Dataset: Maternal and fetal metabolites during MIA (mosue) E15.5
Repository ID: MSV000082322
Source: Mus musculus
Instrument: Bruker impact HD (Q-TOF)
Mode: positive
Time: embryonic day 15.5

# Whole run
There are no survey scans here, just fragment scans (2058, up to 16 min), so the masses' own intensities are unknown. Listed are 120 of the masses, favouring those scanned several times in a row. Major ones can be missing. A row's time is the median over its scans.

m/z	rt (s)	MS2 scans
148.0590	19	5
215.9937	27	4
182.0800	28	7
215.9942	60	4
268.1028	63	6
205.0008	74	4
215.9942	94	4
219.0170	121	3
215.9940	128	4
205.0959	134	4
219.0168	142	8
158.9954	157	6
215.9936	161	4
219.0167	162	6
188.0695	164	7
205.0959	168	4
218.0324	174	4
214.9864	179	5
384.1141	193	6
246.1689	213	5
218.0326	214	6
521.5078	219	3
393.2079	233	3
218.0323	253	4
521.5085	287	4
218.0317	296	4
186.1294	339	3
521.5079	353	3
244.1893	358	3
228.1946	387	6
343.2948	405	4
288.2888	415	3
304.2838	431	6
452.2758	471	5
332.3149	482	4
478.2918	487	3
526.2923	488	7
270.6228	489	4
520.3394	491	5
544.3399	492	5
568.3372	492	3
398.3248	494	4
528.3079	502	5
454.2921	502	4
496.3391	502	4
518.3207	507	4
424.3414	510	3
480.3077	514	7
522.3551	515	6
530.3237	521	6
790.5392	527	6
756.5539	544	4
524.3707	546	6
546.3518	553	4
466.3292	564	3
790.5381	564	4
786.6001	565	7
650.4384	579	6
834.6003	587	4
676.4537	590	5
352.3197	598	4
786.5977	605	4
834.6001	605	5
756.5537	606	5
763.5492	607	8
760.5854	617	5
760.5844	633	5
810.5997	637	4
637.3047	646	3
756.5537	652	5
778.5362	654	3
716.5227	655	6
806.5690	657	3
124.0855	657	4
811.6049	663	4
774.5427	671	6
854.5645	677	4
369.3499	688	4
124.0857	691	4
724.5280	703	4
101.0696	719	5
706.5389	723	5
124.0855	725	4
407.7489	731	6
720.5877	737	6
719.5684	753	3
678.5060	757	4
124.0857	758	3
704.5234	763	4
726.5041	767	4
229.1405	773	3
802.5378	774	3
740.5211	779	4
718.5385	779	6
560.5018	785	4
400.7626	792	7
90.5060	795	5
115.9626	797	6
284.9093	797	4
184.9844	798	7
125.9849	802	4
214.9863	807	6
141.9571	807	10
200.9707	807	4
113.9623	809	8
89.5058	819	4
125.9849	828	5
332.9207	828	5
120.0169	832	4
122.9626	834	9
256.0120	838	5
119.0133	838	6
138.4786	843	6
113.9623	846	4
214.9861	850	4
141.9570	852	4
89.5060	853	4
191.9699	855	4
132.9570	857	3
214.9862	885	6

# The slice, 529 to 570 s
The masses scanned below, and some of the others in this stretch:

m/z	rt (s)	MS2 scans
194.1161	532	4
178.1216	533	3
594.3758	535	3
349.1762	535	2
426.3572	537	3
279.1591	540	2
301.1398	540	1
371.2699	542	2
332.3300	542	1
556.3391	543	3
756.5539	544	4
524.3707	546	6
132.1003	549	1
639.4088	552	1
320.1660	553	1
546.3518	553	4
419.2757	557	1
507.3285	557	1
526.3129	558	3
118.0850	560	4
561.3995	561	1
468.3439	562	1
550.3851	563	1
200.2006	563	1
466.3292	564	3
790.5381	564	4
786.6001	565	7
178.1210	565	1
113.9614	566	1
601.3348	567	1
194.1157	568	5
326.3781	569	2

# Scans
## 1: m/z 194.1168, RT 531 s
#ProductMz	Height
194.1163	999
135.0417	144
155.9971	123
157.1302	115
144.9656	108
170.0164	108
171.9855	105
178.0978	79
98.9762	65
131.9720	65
Best ion formula, uncertain: C11H16NO2+. A better scan would help confirm this.

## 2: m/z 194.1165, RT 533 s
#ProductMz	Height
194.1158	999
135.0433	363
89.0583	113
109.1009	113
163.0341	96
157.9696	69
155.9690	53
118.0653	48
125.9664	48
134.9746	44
C11H16NO2+; most likely C11H15NO2 as [M+H]+. No structure assigned.
Assigned peaks:
- 109.1009: C8H13+ (C3H3NO2 lost)
- 118.0653: C8H8N+ (C3H8O2 lost)
- 135.0433: C8H7O2+ (C3H9N lost)
- 194.1158: C11H16NO2+ precursor

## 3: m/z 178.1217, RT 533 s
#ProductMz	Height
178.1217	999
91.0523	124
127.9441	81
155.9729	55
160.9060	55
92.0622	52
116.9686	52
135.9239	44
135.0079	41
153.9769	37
Best ion formula, uncertain: C11H16NO+.

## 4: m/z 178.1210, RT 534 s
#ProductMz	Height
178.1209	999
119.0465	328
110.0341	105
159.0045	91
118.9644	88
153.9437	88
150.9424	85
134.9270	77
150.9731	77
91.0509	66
Composition C11H16NO+; not identified further. A better scan would help confirm this.

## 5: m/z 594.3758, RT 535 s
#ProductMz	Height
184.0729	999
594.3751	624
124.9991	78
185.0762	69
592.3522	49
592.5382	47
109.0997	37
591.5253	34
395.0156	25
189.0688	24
C29H57NO9P+; most likely C29H56NO9P as [M+H]+. No structure assigned. A better scan would help confirm this.
Assigned peaks:
- 124.9991: C2H6O4P+
- 184.0729: C5H15NO4P+
- 594.3751: C29H57NO9P+ precursor

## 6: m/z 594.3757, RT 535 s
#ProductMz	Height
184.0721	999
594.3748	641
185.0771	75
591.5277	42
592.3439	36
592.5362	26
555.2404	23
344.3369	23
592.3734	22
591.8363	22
C29H57NO9P+; most likely C29H56NO9P as [M+H]+. No structure assigned. A better scan would help confirm this.
Assigned peaks:
- 184.0721: C5H15NO4P+
- 594.3748: C29H57NO9P+ precursor

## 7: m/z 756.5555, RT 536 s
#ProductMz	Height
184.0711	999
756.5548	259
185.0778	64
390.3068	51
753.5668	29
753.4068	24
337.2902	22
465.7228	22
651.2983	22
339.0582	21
[M+H]+ of PC 34:3, C42H78NO8P (rule-based lipid annotation).
Assigned peaks:
- 756.5548: C42H79NO8P+ precursor

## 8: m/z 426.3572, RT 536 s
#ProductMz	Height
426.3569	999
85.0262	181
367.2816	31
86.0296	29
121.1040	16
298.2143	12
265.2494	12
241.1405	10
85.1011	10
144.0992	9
Composition C25H48NO4+; not identified further.

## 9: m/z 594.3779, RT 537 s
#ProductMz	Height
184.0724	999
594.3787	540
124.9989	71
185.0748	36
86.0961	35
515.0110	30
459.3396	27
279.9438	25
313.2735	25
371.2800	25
A weak lead: PC 21:1;O, C29H56NO9P, [M+H]+.
Assigned peaks:
- 124.9989: C2H6O4P+
- 184.0724: C5H15NO4P+
- 594.3787: C29H57NO9P+ precursor

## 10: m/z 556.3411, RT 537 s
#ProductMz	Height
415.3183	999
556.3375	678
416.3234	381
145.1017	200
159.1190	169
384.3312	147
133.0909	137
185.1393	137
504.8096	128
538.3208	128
Level 3: LPE 24:5 | C29H50NO7P | [M+H]+.
Assigned peaks:
- 145.1017: C11H13+
- 415.3183: C27H43O3+
- 556.3375: C29H51NO7P+ precursor

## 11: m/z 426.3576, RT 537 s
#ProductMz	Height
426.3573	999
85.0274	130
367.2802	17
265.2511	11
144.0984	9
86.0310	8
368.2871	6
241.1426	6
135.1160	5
Composition C25H48NO4+; not identified further. Likely class: Fatty Acyls.
Assigned peaks:
- 85.0274: C4H5O2+
- 135.1160: C10H15+
- 241.1426: C13H21O4+
- 265.2511: C18H33O+
- 367.2802: C22H39O4+ (C3H9N lost)
- 426.3573: C25H48NO4+ precursor

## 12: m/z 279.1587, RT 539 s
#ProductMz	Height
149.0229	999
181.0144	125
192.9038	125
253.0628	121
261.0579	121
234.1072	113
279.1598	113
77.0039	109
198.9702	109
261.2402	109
Composition C16H23O4+; not identified further.

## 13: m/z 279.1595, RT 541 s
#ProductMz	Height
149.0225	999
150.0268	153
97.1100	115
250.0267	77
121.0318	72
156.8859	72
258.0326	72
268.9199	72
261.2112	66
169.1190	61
C16H23O4+; most likely C16H22O4 as [M+H]+. No structure assigned. Likely class: Benzene and substituted derivatives.
Assigned peaks:
- 149.0225: C8H5O3+

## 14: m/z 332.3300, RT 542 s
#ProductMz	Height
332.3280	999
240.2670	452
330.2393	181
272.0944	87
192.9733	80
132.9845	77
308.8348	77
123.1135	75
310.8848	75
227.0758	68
[M]+ of C23H42N; a weak lead is Benzyl-dimethyl-tetradecylammonium, CCCCCCCCCCCCCC[N+](C)(C)Cc1ccccc1 or something close to it.

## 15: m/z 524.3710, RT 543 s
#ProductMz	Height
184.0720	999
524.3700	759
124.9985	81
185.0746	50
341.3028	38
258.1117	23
Composition C26H55NO7P+; not identified further. Likely class: Glycerophospholipids.
Assigned peaks:
- 124.9985: C2H6O4P+
- 184.0720: C5H15NO4P+
- 524.3700: C26H55NO7P+ precursor

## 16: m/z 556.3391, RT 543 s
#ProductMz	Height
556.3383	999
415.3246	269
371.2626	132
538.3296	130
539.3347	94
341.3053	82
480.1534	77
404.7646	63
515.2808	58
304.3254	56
Best ion formula, uncertain: C29H51NO7P+.

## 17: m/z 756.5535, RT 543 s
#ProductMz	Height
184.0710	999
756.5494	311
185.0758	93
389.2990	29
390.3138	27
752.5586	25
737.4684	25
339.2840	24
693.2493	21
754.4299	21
PC 34:3, C42H78NO8P, [M+H]+; phosphatidylcholine by its class-specific fragments.

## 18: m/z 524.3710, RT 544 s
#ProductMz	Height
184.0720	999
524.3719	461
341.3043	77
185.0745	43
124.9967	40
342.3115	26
Composition C26H55NO7P+; not identified further. Likely class: Glycerophospholipids.
Assigned peaks:
- 184.0720: C5H15NO4P+
- 341.3043: C21H41O3+
- 524.3719: C26H55NO7P+ precursor

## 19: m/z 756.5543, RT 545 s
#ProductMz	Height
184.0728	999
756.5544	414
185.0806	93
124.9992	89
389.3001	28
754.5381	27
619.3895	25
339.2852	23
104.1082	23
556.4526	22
Level 3: PC 34:3 | C42H78NO8P | [M+H]+.
Assigned peaks:
- 124.9992: C2H6O4P+
- 184.0728: C5H15NO4P+
- 185.0806: C9H13O4+
- 756.5544: C42H79NO8P+ precursor

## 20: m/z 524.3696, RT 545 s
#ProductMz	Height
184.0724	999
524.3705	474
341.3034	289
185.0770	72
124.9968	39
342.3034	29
Composition C26H55NO7P+; not identified further. Likely class: Glycerophospholipids.
Assigned peaks:
- 184.0724: C5H15NO4P+
- 341.3034: C21H41O3+
- 524.3705: C26H55NO7P+ precursor

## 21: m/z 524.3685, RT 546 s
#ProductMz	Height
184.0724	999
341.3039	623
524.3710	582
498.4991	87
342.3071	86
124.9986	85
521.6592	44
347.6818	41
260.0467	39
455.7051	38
Composition C26H55NO7P+; not identified further. Likely class: Glycerophospholipids. A better scan would help confirm this.
Assigned peaks:
- 124.9986: C2H6O4P+
- 184.0724: C5H15NO4P+
- 341.3039: C21H41O3+
- 524.3710: C26H55NO7P+ precursor

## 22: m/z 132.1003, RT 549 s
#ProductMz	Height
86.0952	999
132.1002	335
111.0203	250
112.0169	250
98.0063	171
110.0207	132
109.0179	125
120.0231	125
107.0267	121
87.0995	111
Mass differences fit CH2O2 to 86.0952.

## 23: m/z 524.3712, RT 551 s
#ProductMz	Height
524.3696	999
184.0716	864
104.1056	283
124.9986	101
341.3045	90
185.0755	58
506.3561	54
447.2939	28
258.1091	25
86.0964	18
Level 3: LPC 18:0 | C26H54NO7P | [M+H]+.
Assigned peaks:
- 104.1056: C5H14NO+
- 124.9986: C2H6O4P+
- 184.0716: C5H15NO4P+
- 341.3045: C21H41O3+
- 506.3561: C26H53NO6P+ (H2O lost)
- 524.3696: C26H55NO7P+ precursor

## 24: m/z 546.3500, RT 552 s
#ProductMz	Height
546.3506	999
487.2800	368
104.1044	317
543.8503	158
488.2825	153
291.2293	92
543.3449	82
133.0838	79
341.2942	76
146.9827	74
Probably LPC 18:0, C26H54NO7P, as [M+Na]+.

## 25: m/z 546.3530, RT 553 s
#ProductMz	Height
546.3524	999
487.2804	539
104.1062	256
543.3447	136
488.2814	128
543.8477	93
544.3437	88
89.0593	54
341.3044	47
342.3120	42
Probably LPC 18:0, C26H54NO7P, as [M+Na]+.
Assigned peaks:
- 104.1062: C5H14NO+
- 341.3044: C21H41O3+
- 487.2804: C23H45NaO7P+ (C3H9N lost)
- 546.3524: C26H54NNaO7P+ precursor

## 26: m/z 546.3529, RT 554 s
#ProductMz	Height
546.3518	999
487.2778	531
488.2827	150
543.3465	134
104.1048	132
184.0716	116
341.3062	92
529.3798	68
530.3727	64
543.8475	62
A weak lead: LPC 18:0, C26H54NO7P, [M+Na]+.
Assigned peaks:
- 487.2778: C23H45NaO7P+ (C3H9N lost)
- 546.3518: C26H54NNaO7P+ precursor

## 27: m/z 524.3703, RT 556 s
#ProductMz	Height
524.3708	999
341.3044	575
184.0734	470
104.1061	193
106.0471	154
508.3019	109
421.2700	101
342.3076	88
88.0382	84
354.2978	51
lysophosphatidylcholine; LPC 18:0; C26H54NO7P; [M+H]+.
Assigned peaks:
- 88.0382: C3H6NO2+
- 104.1061: C5H14NO+
- 184.0734: C5H15NO4P+
- 341.3044: C21H41O3+
- 354.2978: C21H40NO3+
- 421.2700: C21H42O6P+
- 524.3708: C26H55NO7P+ precursor

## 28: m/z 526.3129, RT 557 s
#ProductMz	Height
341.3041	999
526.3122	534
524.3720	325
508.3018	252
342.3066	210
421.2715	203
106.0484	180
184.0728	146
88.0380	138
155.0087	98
Lipid LPS 18:0 (C24H48NO9P, [M+H]+); chains and positions are not fixed.
Assigned peaks:
- 88.0380: C3H6NO2+
- 106.0484: C3H8NO3+
- 155.0087: C3H8O5P+
- 184.0728: C5H15NO4P+
- 341.3041: C21H41O3+
- 421.2715: C21H42O6P+
- 508.3018: C24H47NO8P+ (H2O lost)
- 526.3122: C24H49NO9P+ precursor

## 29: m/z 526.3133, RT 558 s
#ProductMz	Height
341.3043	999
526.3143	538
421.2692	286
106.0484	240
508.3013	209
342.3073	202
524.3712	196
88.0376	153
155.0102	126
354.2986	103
Lipid LPS 18:0 (C24H48NO9P, [M+H]+); chains and positions are not fixed.
Assigned peaks:
- 106.0484: C3H8NO3+
- 155.0102: C3H8O5P+
- 341.3043: C21H41O3+
- 354.2986: C21H40NO3+
- 421.2692: C21H42O6P+
- 508.3013: C24H47NO8P+ (H2O lost)
- 526.3143: C24H49NO9P+ precursor

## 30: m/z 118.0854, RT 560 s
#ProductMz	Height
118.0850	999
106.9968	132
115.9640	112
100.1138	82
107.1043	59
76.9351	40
Best ion formula, uncertain: C5H12NO2+. A better scan would help confirm this.

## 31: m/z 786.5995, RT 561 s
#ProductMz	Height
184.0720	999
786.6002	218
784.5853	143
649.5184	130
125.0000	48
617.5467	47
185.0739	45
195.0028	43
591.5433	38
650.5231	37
phosphatidylcholine; PC 36:2; C44H84NO8P; [M+H]+.
Assigned peaks:
- 125.0000: C2H6O4P+
- 184.0720: C5H15NO4P+
- 617.5467: C40H73O4+
- 786.6002: C44H85NO8P+ precursor

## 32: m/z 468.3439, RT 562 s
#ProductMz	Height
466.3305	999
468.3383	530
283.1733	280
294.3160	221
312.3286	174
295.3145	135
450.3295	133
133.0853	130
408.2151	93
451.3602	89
Formula candidates: C23H51NO6P+ 0.68. The first would be C23H50NO6P as [M+H]+. Assuming C23H51NO6P+: fragments: 450.3295 C23H49NO5P+, 294.3160 C20H40N+.

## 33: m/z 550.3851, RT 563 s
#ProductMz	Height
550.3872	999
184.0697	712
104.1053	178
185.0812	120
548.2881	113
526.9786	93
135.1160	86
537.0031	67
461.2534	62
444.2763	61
Composition C28H57NO7P+; not identified further.

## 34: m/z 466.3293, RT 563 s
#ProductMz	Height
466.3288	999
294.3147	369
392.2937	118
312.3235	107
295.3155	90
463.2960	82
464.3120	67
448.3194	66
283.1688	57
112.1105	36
A weak lead: LPE O-18:1, C23H48NO6P, [M+H]+.
Assigned peaks:
- 294.3147: C20H40N+
- 312.3235: C20H42NO+
- 448.3194: C23H47NO5P+ (H2O lost)
- 466.3288: C23H49NO6P+ precursor

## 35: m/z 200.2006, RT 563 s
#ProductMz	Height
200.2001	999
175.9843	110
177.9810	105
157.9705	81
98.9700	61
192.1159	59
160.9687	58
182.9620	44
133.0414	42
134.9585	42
Best ion formula, uncertain: C12H26NO+.

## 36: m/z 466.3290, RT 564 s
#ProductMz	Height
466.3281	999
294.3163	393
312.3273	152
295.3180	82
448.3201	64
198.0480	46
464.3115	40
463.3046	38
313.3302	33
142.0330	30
A weak lead: LPE O-18:1, C23H48NO6P, [M+H]+. A better scan would help confirm this.
Assigned peaks:
- 294.3163: C20H40N+
- 466.3281: C23H49NO6P+ precursor

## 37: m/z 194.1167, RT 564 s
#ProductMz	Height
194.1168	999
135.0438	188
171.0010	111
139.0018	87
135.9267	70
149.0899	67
Best ion formula, uncertain: C11H16NO2+.

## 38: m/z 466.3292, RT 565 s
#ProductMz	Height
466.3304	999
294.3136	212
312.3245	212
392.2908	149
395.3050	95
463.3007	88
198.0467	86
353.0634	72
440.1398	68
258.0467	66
Composition C23H49NO6P+; not identified further. A better scan would help confirm this.

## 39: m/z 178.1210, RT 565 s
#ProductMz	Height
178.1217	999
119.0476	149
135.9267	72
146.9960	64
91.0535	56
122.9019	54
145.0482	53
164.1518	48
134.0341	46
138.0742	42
Composition C11H16NO+; not identified further. A better scan would help confirm this.

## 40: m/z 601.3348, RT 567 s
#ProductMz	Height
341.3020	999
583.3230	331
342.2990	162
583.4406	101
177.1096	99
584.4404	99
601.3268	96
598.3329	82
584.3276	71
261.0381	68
A weak lead: LPI 18:0, C27H53O12P, [M+H]+.
Assigned peaks:
- 261.0381: C13H9O6+
- 341.3020: C21H41O3+
- 583.3230: C27H52O11P+ (H2O lost)
- 601.3268: C27H54O12P+ precursor

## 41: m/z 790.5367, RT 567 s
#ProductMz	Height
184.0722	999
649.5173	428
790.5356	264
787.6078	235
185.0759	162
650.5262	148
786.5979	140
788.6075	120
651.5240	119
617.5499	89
Composition C45H77NO8P+; not identified further. Likely class: Glycerophospholipids. A better scan would help confirm this.
Assigned peaks:
- 184.0722: C5H15NO4P+
- 617.5499: C40H73O4+
- 649.5173: C43H69O4+
- 650.5262: C39H73NO4P+
- 790.5356: C45H77NO8P+ precursor

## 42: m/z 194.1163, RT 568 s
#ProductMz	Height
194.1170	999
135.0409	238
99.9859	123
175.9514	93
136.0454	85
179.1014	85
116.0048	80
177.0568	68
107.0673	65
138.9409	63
Best ion formula, uncertain: C11H16NO2+. A better scan would help confirm this.

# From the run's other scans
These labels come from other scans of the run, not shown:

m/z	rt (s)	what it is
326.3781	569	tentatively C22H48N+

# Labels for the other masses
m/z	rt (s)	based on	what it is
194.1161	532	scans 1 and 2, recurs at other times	probably C11H15NO2 [M+H]+ (perhaps background, or a peak's tail)
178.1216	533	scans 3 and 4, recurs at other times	tentatively C11H16NO+ (perhaps background, or a peak's tail)
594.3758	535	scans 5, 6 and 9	tentatively PC 21:1;O, C29H56NO9P [M+H]+
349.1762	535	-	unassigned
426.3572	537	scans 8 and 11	probably C25H48NO4+
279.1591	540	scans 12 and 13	probably C16H22O4 [M+H]+
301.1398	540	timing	probably [M+Na]+ of the molecule that gives 279.1591 (C16H22O4)
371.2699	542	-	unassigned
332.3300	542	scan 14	tentatively Benzyl-dimethyl-tetradecylammonium or an isomer, C23H42N [M]+, usually a lab contaminant
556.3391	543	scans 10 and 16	LPE 24:5, C29H50NO7P [M+H]+
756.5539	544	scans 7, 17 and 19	PC 34:3, C42H78NO8P [M+H]+
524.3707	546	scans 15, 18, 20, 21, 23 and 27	LPC 18:0, C26H54NO7P [M+H]+
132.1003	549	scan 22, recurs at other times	unassigned (perhaps background, or a peak's tail)
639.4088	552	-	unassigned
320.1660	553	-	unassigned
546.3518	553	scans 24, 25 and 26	likely LPC 18:0, C26H54NO7P [M+Na]+
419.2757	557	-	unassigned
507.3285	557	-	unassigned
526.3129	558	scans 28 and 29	LPS 18:0, C24H48NO9P [M+H]+
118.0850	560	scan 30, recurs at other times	tentatively C5H12NO2+ (perhaps background, or a peak's tail)
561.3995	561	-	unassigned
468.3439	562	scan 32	unassigned
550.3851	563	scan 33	probably C28H57NO7P+
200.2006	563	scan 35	tentatively C12H26NO+
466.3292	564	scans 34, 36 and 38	tentatively LPE O-18:1, C23H48NO6P [M+H]+
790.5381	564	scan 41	probably C45H77NO8P+
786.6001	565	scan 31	PC 36:2, C44H84NO8P [M+H]+
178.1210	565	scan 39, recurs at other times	probably C11H16NO+ (perhaps background, or a peak's tail)
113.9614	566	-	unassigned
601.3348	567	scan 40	tentatively LPI 18:0, C27H53O12P [M+H]+
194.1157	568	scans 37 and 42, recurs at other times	tentatively C11H16NO2+ (perhaps background, or a peak's tail)

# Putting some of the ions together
- At 540 s, 2 masses probably come from one molecule, C16H22O4: 279.1591 [M+H]+ and 301.1398 [M+Na]+.